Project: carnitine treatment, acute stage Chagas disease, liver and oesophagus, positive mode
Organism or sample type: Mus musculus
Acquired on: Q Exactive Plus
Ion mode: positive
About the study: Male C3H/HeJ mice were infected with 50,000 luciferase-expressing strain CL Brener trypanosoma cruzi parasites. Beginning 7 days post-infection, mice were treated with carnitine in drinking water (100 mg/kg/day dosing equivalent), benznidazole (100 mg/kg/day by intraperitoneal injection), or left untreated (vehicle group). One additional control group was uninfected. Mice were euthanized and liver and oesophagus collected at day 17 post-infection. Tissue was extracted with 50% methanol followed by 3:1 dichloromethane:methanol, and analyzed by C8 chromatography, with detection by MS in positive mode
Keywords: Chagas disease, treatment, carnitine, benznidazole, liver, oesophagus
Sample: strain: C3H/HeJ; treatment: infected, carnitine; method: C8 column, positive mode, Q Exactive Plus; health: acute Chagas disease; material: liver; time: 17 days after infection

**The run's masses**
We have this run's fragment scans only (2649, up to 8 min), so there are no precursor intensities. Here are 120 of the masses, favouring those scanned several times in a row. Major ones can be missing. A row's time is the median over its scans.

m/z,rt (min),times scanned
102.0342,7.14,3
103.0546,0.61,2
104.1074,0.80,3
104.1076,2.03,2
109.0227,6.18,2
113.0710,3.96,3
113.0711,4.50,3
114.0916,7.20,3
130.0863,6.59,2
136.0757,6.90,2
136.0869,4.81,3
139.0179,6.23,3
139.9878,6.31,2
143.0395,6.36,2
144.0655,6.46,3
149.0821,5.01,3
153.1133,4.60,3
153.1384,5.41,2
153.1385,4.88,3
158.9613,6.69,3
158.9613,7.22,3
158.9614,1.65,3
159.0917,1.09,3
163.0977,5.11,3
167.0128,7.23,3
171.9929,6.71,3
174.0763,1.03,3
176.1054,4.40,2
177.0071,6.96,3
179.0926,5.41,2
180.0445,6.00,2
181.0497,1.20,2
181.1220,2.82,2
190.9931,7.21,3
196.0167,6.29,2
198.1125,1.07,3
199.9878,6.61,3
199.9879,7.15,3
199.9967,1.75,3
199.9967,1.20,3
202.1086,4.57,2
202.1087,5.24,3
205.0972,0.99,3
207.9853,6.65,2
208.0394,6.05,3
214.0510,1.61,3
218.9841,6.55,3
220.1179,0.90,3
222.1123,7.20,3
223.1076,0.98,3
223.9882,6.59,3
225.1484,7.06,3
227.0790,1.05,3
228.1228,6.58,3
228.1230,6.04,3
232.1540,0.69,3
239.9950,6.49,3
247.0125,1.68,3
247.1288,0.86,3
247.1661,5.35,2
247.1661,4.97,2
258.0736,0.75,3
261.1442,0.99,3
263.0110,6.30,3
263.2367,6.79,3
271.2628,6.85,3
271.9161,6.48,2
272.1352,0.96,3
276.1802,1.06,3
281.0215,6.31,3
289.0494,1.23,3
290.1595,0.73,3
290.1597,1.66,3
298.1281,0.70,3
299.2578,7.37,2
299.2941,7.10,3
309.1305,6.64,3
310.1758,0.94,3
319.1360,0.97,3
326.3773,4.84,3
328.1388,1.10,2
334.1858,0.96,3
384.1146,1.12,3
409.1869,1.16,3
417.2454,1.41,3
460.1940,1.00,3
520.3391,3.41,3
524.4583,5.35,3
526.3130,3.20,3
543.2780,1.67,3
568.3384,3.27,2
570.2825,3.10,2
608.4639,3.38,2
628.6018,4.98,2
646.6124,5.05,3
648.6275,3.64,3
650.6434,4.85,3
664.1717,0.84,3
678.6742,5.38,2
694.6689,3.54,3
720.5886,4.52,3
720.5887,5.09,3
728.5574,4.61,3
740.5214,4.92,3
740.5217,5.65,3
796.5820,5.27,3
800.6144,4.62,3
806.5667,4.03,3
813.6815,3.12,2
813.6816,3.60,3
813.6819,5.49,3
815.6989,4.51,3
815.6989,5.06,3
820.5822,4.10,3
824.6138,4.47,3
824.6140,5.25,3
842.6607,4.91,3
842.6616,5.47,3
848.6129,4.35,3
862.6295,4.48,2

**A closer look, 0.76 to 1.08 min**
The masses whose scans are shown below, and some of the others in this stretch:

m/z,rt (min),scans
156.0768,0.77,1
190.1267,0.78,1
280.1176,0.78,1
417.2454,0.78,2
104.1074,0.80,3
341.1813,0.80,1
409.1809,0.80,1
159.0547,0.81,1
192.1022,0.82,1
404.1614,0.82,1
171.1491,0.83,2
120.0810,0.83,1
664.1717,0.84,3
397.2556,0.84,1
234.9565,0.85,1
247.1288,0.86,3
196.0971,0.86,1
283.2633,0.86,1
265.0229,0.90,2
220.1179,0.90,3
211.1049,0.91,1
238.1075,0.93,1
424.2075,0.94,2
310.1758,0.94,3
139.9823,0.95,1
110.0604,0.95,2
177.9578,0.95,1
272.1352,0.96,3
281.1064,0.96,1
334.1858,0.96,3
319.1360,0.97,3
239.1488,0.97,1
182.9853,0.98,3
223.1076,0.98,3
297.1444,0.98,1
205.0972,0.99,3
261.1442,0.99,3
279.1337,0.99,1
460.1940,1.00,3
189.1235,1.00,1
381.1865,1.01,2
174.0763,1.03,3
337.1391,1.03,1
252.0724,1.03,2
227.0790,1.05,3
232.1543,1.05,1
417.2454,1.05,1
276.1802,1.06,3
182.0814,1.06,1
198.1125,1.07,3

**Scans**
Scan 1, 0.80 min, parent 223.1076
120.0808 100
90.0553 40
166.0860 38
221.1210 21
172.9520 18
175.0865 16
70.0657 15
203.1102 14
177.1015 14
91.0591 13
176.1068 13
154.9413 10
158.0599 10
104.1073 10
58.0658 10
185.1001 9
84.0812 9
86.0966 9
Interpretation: [M+H]+ of C11H14N2O3; a weak lead is Glycyl-phenylalanine, NCC(=O)NC(Cc1ccccc1)C(=O)O or something close to it. Estimated probability 0.58.
Assigned peaks: 58.0658: C3H8N+ loss of C8H7NO3 | 70.0657: C4H8N+ loss of C7H7NO3 | 84.0812: C5H10N+ loss of C6H5NO3 | 86.0966: C5H12N+ loss of C6H3NO3 | 90.0553: C3H8NO2+ loss of C8H7NO | 120.0808: C8H10N+ loss of C3H5NO3 | 158.0599: C10H8NO+ | 166.0860: C9H12NO2+ loss of C2H3NO | 175.0865: C10H11N2O+ loss of CH4O2 | 177.1015: C10H13N2O+ loss of CH2O2

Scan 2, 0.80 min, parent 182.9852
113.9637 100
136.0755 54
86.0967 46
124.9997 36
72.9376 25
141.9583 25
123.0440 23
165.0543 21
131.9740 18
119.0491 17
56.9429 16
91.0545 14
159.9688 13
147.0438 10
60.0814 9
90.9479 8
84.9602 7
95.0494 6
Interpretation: Likely iron adduct ion: FeC5H7N2O2+. Estimated probability 0.93.

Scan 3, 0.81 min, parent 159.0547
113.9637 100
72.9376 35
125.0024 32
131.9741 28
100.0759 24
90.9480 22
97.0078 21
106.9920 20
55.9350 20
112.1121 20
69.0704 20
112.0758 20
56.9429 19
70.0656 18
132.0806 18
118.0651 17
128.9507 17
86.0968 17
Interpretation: Formula: undetermined. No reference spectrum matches.

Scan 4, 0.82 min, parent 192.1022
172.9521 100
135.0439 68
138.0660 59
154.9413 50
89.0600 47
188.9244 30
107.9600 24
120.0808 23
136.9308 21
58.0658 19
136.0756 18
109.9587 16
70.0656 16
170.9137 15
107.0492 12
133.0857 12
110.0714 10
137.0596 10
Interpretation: Ion formula probably C11H14NO2+. Some main peaks are unassigned, so the spectrum may be mixed.

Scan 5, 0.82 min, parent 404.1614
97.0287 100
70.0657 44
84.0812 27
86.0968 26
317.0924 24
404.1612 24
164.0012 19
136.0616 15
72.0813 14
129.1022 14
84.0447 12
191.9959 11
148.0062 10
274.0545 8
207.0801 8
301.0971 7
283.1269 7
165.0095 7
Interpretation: Small ions: 97.0287 C5H5O2+, 86.0968 C5H12N+, 84.0812 C5H10N+, 84.0447 C4H6NO+, 72.0813 C4H10N+, 70.0657 C4H8N+. Often a marker: 86.0968 (leucine or isoleucine immonium), 84.0812 (lysine or pipecolate immonium), 70.0657 (proline immonium); isomers are possible. Formula: undetermined. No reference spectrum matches.

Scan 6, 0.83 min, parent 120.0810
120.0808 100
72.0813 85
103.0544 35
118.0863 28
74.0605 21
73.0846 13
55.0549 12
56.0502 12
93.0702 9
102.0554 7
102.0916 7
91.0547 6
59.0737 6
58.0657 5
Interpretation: The ion is C8H10N+. Possibly formed in the source.

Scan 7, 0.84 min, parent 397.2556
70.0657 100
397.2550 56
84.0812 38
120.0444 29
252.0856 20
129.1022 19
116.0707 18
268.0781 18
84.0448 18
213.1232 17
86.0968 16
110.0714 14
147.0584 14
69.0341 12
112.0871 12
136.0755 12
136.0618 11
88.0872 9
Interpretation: Ion formula probably C18H33N6O4+. This spectrum alone may not be enough to confirm it. Estimated probability 0.63.
Assigned peaks: 69.0341: C4H5O+ | 70.0657: C4H8N+ | 84.0448: C4H6NO+ | 84.0812: C5H10N+ | 86.0968: C5H12N+ | 88.0872: C3H10N3+ | 110.0714: C5H8N3+ | 112.0871: C5H10N3+ | 116.0707: C5H10NO2+ | 120.0444: C7H6NO+ | 129.1022: C6H13N2O+ | 136.0618: C5H6N5+ | 136.0755: C8H10NO+ | 213.1232: C10H17N2O3+ loss of C8H16N4O | 252.0856: C10H12N4O4+• | 397.2550: C18H33N6O4+ (precursor)

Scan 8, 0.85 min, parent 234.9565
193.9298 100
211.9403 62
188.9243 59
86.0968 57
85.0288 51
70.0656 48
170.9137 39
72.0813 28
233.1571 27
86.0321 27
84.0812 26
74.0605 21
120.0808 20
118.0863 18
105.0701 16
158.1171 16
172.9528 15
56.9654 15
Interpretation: Reads as inorganic or metal-containing ion. A better scan would help confirm this. Estimated probability 0.78.

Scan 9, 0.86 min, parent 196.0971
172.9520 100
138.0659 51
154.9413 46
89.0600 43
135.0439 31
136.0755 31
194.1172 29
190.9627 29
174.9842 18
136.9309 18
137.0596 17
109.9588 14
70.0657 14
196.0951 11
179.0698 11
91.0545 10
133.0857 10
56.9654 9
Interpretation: Ion formula probably C10H14NO3+. Some main peaks are unassigned, so the spectrum may be mixed.

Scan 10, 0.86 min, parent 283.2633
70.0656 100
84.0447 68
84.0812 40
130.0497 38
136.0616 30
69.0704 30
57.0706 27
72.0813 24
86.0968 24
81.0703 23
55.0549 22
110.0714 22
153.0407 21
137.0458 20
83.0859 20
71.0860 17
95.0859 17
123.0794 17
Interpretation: Small ions: 95.0859 C7H11+, 83.0859 C6H11+, 81.0703 C6H9+, 72.0813 C4H10N+, 71.0860 C5H11+, 70.0656 C4H8N+, 69.0704 C5H9+, 57.0706 C4H9+, 55.0549 C4H7+. Often a marker: 70.0656 (proline immonium); isomers are possible. Formula: undetermined. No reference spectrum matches.

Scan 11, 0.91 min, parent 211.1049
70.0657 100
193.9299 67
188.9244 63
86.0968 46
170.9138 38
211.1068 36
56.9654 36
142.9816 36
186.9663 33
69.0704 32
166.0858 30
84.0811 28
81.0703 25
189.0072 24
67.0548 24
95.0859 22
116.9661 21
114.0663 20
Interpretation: Ion formula probably C8H16N2NaO3+. This ion alone may not settle the call. Estimated probability 0.66.
Assigned peaks: 67.0548: C5H7+ loss of C3H9N2NaO3 | 69.0704: C5H9+ loss of C3H7N2NaO3 | 70.0657: C4H8N+ loss of C4H8NNaO3 | 81.0703: C6H9+ loss of C2H7N2NaO3 | 84.0811: C5H10N+ loss of C3H6NNaO3 | 86.0968: C5H12N+ loss of C3H4NNaO3 | 95.0859: C7H11+ loss of CH5N2NaO3 | 211.1068: C8H16N2NaO3+ (precursor)

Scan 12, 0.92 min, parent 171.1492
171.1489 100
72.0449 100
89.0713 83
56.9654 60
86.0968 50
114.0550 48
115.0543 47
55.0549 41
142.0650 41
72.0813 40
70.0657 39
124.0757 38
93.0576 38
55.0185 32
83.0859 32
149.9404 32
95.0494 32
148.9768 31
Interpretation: Ion C9H19N2O+, likely [M+H]+ of C9H18N2O; structure open.

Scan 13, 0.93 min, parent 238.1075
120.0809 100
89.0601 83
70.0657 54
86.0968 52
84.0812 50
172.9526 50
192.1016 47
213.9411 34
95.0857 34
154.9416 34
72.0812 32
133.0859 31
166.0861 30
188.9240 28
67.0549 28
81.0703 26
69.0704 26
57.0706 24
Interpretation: Tentatively N-lactoyl-phenylalanine, CC(O)C(=O)NC(Cc1ccccc1)C(=O)O (C12H15NO4, [M+H]+). Estimated probability 0.54.
Structure candidates for C12H15NO4 [M+H]+, most likely first: 54% N-lactoyl-phenylalanine, CC(O)C(=O)NC(Cc1ccccc1)C(=O)O | 46% something else
Assigned peaks: 57.0706: C4H9+ loss of C8H7NO4 | 67.0549: C5H7+ loss of C7H9NO4 | 69.0704: C5H9+ loss of C7H7NO4 | 70.0657: C4H8N+ loss of C8H8O4 | 72.0812: C4H10N+ loss of C8H6O4 | 81.0703: C6H9+ loss of C6H7NO4 | 84.0812: C5H10N+ loss of C7H6O4 | 86.0968: C5H12N+ loss of C7H4O4 | 89.0601: C4H9O2+ loss of C8H7NO2 | 95.0857: C7H11+ loss of C5H5NO4 | 120.0809: C8H10N+ loss of C4H6O4 | 133.0859: C6H13O3+ loss of C6H3NO | 166.0861: C9H12NO2+ loss of C3H4O2 | 192.1016: C11H14NO2+ loss of CH2O2

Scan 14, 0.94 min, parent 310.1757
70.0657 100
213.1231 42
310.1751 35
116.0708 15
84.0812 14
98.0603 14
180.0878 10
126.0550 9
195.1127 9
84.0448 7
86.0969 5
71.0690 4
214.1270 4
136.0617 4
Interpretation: [M+H]+ of C15H23N3O4; a weak lead is Pro-Pro-Pro, O=C(O)C1CCCN1C(=O)C1CCCN1C(=O)C1CCCN1 or something close to it. Estimated probability 0.70.
Assigned peaks: 70.0657: C4H8N+ | 84.0448: C4H6NO+ | 84.0812: C5H10N+ | 86.0969: C5H12N+ | 98.0603: C5H8NO+ | 116.0708: C5H10NO2+ loss of C10H14N2O2 | 126.0550: C6H8NO2+ loss of C9H16N2O2 | 195.1127: C10H15N2O2+ loss of C5H9NO2 | 213.1231: C10H17N2O3+ loss of C5H7NO | 310.1751: C15H24N3O4+ (precursor)

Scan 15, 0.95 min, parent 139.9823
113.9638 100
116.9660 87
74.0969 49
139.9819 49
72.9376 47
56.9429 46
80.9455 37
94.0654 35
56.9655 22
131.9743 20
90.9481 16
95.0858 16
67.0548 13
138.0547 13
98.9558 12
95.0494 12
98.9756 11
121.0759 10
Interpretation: Reads as inorganic or metal-containing ion. Estimated probability 0.80.

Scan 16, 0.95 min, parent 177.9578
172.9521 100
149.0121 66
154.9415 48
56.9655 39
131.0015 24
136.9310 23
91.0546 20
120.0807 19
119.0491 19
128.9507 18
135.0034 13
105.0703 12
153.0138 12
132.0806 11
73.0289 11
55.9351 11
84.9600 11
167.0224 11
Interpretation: Reads as metal adduct ion. Estimated probability 0.61.

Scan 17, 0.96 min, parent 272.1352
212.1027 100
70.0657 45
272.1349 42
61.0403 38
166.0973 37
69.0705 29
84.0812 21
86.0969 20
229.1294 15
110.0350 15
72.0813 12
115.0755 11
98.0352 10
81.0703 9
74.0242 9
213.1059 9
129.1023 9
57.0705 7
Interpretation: Ion C10H18N5O4+, likely [M+H]+ of C10H17N5O4; structure open. A better scan would help confirm this. Estimated probability 0.78.
Assigned peaks: 57.0705: C4H9+ | 69.0705: C5H9+ | 70.0657: C4H8N+ | 72.0813: C4H10N+ | 74.0242: C2H4NO2+ loss of C8H14N4O2 | 81.0703: C6H9+ loss of C4H9N5O4 | 84.0812: C5H10N+ loss of C5H8N4O4 | 86.0969: C5H12N+ loss of C5H6N4O4 | 98.0352: C3H4N3O+ loss of C7H14N2O3 | 110.0350: C4H4N3O+ loss of C6H14N2O3 | 115.0755: C6H11O2+ loss of C4H7N5O2 | 129.1023: C6H13N2O+ loss of C4H5N3O3 | 166.0973: C8H12N3O+ loss of C2H6N2O3 | 212.1027: C9H14N3O3+ loss of CH4N2O | 229.1294: C9H17N4O3+ loss of HNCO | 272.1349: C10H18N5O4+ (precursor)

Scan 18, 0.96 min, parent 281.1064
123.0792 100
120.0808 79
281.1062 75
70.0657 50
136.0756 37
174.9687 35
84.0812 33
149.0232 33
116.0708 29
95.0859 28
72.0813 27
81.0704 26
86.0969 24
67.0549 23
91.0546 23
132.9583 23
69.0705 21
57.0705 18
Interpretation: Small ions: 120.0808 C8H10N+, 116.0708 C5H10NO2+, 95.0859 C7H11+, 91.0546 C7H7+, 86.0969 C5H12N+, 84.0812 C5H10N+, 81.0704 C6H9+, 72.0813 C4H10N+, 70.0657 C4H8N+, 69.0705 C5H9+, 67.0549 C5H7+, 57.0705 C4H9+. Often a marker: 120.0808 (phenylalanine immonium), 91.0546 (benzyl or tropylium), 86.0969 (leucine or isoleucine immonium); isomers are possible. Ranked ion formulas (unconfirmed): C12H17N4O2S+, score 0.26. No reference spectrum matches.

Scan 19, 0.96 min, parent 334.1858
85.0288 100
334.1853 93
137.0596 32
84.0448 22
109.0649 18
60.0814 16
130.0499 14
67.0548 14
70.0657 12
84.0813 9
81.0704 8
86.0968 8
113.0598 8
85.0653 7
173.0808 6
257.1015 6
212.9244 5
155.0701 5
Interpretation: Likely the lipid CAR 8:1;O3 (C15H27NO7, [M+H]+). Estimated probability 0.82.
Assigned peaks: 60.0814: C3H10N+ | 67.0548: C5H7+ | 70.0657: C4H8N+ | 81.0704: C6H9+ | 84.0448: C4H6NO+ | 84.0813: C5H10N+ | 85.0288: C4H5O2+ | 85.0653: C5H9O+ | 86.0968: C5H12N+ | 109.0649: C7H9O+ | 113.0598: C6H9O2+ | 130.0499: C5H8NO3+ | 137.0596: C8H9O2+ | 155.0701: C8H11O3+ loss of C7H17NO4 | 173.0808: C8H13O4+ loss of C7H15NO3 | 257.1015: C12H17O6+ | 334.1853: C15H28NO7+ (precursor)

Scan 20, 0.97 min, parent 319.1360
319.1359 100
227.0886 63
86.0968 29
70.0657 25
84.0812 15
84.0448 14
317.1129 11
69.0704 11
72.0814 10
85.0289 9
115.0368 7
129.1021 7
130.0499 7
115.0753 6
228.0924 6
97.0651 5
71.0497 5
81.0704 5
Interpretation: Small ions: 130.0499 C5H8NO3+, 97.0651 C6H9O+, 86.0968 C5H12N+, 85.0289 C4H5O2+, 84.0812 C5H10N+, 84.0448 C4H6NO+, 81.0704 C6H9+, 72.0814 C4H10N+, 71.0497 C4H7O+, 70.0657 C4H8N+, 69.0704 C5H9+. Often a marker: 86.0968 (leucine or isoleucine immonium), 84.0812 (lysine or pipecolate immonium), 84.0448 (glutamate or glutamine fragment); isomers are possible. Formula: undetermined. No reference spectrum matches.

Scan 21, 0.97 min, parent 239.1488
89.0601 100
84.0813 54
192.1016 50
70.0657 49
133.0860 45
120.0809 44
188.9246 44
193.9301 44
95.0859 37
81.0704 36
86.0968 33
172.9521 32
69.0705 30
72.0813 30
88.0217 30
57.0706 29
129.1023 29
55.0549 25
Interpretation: Small ions: 120.0809 C8H10N+, 89.0601 C4H9O2+, 86.0968 C5H12N+, 84.0813 C5H10N+, 81.0704 C6H9+, 72.0813 C4H10N+, 70.0657 C4H8N+, 69.0705 C5H9+, 57.0706 C4H9+, 55.0549 C4H7+. Often a marker: 120.0809 (phenylalanine immonium), 89.0601 (polyethylene glycol unit), 86.0968 (leucine or isoleucine immonium); isomers are possible. Formula: undetermined. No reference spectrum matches.

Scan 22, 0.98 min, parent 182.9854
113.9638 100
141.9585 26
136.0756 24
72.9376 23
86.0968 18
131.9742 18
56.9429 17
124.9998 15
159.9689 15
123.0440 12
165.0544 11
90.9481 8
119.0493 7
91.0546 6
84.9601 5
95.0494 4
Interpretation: Likely iron adduct ion: FeC5H7N2O2+. Estimated probability 0.93.

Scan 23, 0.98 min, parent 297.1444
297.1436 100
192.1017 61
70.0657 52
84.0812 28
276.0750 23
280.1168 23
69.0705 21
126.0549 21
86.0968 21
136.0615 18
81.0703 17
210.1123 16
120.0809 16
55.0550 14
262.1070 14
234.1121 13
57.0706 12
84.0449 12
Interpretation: Ion formula probably C14H21N2O5+. Estimated probability 0.52.
Assigned peaks: 55.0550: C4H7+ | 57.0706: C4H9+ | 69.0705: C5H9+ | 70.0657: C4H8N+ | 81.0703: C6H9+ | 84.0449: C4H6NO+ | 84.0812: C5H10N+ | 86.0968: C5H12N+ | 120.0809: C8H10N+ loss of C6H11NO5 | 126.0549: C6H8NO2+ loss of C8H13NO3 | 136.0615: C4H10NO4+ loss of C10H11NO | 192.1017: C11H14NO2+ loss of C3H7NO3 | 210.1123: C11H16NO3+ loss of C3H5NO2 | 234.1121: C13H16NO3+ loss of CH5NO2 | 262.1070: C14H16NO4+ loss of H2O + NH3 | 280.1168: C14H18NO5+ loss of NH3 | 297.1436: C14H21N2O5+ (precursor)

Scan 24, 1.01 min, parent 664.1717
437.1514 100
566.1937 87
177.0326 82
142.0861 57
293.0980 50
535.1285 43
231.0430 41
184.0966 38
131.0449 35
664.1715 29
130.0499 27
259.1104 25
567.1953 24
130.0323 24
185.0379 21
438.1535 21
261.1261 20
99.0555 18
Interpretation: Mass differences fit C5H7NO3 to 535.1285. Small ions: 130.0499 C5H8NO3+, 99.0555 C4H7N2O+. Formula: undetermined. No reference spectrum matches.

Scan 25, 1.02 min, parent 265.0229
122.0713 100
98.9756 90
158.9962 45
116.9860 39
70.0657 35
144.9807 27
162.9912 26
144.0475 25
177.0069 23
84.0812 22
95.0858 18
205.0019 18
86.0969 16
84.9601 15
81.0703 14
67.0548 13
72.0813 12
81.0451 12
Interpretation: Mass differences fit C2H4O2 to 205.0019, C6H12O6 to 84.9601. Small ions: 84.0812 C5H10N+, 81.0451 C4H5N2+, 70.0657 C4H8N+. Often a marker: 84.0812 (lysine or pipecolate immonium), 70.0657 (proline immonium); isomers are possible. Formula: undetermined. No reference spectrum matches.

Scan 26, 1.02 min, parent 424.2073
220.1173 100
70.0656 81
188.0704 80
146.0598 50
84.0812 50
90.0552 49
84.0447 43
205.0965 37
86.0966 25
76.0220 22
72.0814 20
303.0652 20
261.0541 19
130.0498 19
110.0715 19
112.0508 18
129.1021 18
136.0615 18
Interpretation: Small ions: 130.0498 C5H8NO3+, 90.0552 C3H8NO2+, 86.0966 C5H12N+, 84.0812 C5H10N+, 84.0447 C4H6NO+, 72.0814 C4H10N+, 70.0656 C4H8N+. Often a marker: 86.0966 (leucine or isoleucine immonium), 84.0812 (lysine or pipecolate immonium), 84.0447 (glutamate or glutamine fragment); isomers are possible. Ranked ion formulas (unconfirmed): C20H30N3O7+, score 0.21. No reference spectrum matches.

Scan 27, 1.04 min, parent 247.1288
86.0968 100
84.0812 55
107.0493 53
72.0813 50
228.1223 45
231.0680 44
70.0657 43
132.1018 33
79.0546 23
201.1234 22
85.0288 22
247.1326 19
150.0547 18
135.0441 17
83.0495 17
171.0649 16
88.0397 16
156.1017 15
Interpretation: Ion formula probably C10H19N2O5+. Estimated probability 0.78.
Structure candidates for C10H18N2O5 [M+H]+, most likely first: 15% Asp-Ile, CCC(C)C(NC(=O)C(N)CC(=O)O)C(=O)O | 6% beta-Aspartylleucine, CC(C)CC(NC(=O)CC(N)C(=O)O)C(=O)O | 5% beta-Asp-Ile, CCC(C)C(NC(=O)CC(N)C(=O)O)C(=O)O | 5% Leu-Asp, CC(C)CC(N)C(=O)NC(CC(=O)O)C(=O)O | 4% aspartylleucine, CC(C)CC(NC(=O)C(N)CC(=O)O)C(=O)O | 65% something else
Assigned peaks: 70.0657: C4H8N+ loss of C6H11NO5 | 72.0813: C4H10N+ loss of C6H9NO5 | 79.0546: C6H7+ loss of C4H12N2O5 | 83.0495: C5H7O+ loss of C5H12N2O4 | 84.0812: C5H10N+ loss of C5H9NO5 | 85.0288: C4H5O2+ loss of C6H14N2O3 | 86.0968: C5H12N+ loss of C5H7NO5 | 88.0397: C3H6NO2+ loss of C7H13NO3 | 107.0493: C7H7O+ | 132.1018: C6H14NO2+ loss of C4H5NO3 | 135.0441: C8H7O2+ | 150.0547: C8H8NO2+ | 156.1017: C8H14NO2+ loss of C2H5NO3 | 171.0649: C8H11O4+ loss of C2H8N2O | 201.1234: C9H17N2O3+ loss of CH2O2

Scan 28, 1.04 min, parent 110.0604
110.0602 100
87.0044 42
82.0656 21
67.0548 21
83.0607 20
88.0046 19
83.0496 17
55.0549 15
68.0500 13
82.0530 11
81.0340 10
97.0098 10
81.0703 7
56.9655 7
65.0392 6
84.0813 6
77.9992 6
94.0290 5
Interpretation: The ion is C6H8NO+. A better scan would help confirm this.

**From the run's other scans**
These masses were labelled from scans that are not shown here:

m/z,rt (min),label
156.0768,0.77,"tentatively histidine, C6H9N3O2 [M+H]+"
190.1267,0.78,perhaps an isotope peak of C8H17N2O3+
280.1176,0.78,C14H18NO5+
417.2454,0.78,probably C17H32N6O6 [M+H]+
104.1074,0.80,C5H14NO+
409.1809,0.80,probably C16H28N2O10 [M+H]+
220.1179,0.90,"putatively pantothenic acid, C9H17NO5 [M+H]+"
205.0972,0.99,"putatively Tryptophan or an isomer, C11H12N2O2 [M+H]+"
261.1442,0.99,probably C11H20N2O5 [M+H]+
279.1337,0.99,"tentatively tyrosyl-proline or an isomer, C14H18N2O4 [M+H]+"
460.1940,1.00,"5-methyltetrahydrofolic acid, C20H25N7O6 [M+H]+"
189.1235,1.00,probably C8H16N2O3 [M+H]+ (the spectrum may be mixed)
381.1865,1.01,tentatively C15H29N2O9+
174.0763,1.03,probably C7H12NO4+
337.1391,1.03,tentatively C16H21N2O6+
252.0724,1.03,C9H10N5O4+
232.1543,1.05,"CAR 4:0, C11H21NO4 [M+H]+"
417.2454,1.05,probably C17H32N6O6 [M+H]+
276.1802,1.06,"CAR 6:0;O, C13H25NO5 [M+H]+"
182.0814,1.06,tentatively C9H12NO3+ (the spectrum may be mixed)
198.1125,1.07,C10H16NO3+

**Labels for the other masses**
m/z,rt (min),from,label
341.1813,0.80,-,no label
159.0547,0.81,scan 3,no label
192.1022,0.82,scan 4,tentatively C11H14NO2+ (the spectrum may be mixed)
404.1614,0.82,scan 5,no label
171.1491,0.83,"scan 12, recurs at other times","probably C9H18N2O [M+H]+ (perhaps background, or a peak's tail)"
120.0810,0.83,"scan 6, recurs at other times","probably C8H10N+ (perhaps background, or a peak's tail)"
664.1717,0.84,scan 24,no label
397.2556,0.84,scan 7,tentatively C18H33N6O4+
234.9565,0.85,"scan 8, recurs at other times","probably an inorganic or metal-containing ion (perhaps background, or a peak's tail)"
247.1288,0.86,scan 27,tentatively C10H19N2O5+
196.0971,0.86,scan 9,tentatively C10H14NO3+ (the spectrum may be mixed)
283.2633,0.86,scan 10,no label
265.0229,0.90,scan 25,no label
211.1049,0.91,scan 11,tentatively C8H16N2NaO3+
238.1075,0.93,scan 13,"tentatively N-lactoyl-phenylalanine, C12H15NO4 [M+H]+"
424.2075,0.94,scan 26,no label
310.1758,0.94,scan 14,"tentatively Pro-Pro-Pro or an isomer, C15H23N3O4 [M+H]+"
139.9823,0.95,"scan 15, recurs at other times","probably an inorganic or metal-containing ion (perhaps background, or a peak's tail)"
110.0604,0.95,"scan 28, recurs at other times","probably C6H8NO+ (perhaps background, or a peak's tail)"
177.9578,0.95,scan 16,probably a metal adduct ion
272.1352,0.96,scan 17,probably C10H17N5O4 [M+H]+
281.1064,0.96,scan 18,no label
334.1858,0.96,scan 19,"likely CAR 8:1;O3, C15H27NO7 [M+H]+"
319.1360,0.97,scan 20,no label
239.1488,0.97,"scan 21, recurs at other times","no label (perhaps background, or a peak's tail)"
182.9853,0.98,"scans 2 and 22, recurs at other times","probably an iron adduct ion (perhaps background, or a peak's tail)"
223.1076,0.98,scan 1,"tentatively Glycyl-phenylalanine or an isomer, C11H14N2O3 [M+H]+"
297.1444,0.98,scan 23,tentatively C14H21N2O5+
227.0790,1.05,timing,probably [M+Na]+ of the molecule that gives 205.0972 (putatively Tryptophan or an isomer)

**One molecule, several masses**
- At 0.99 min, 2 masses probably come from one molecule, putatively Tryptophan or an isomer (C11H12N2O2): 205.0972 [M+H]+ and 227.0790 [M+Na]+.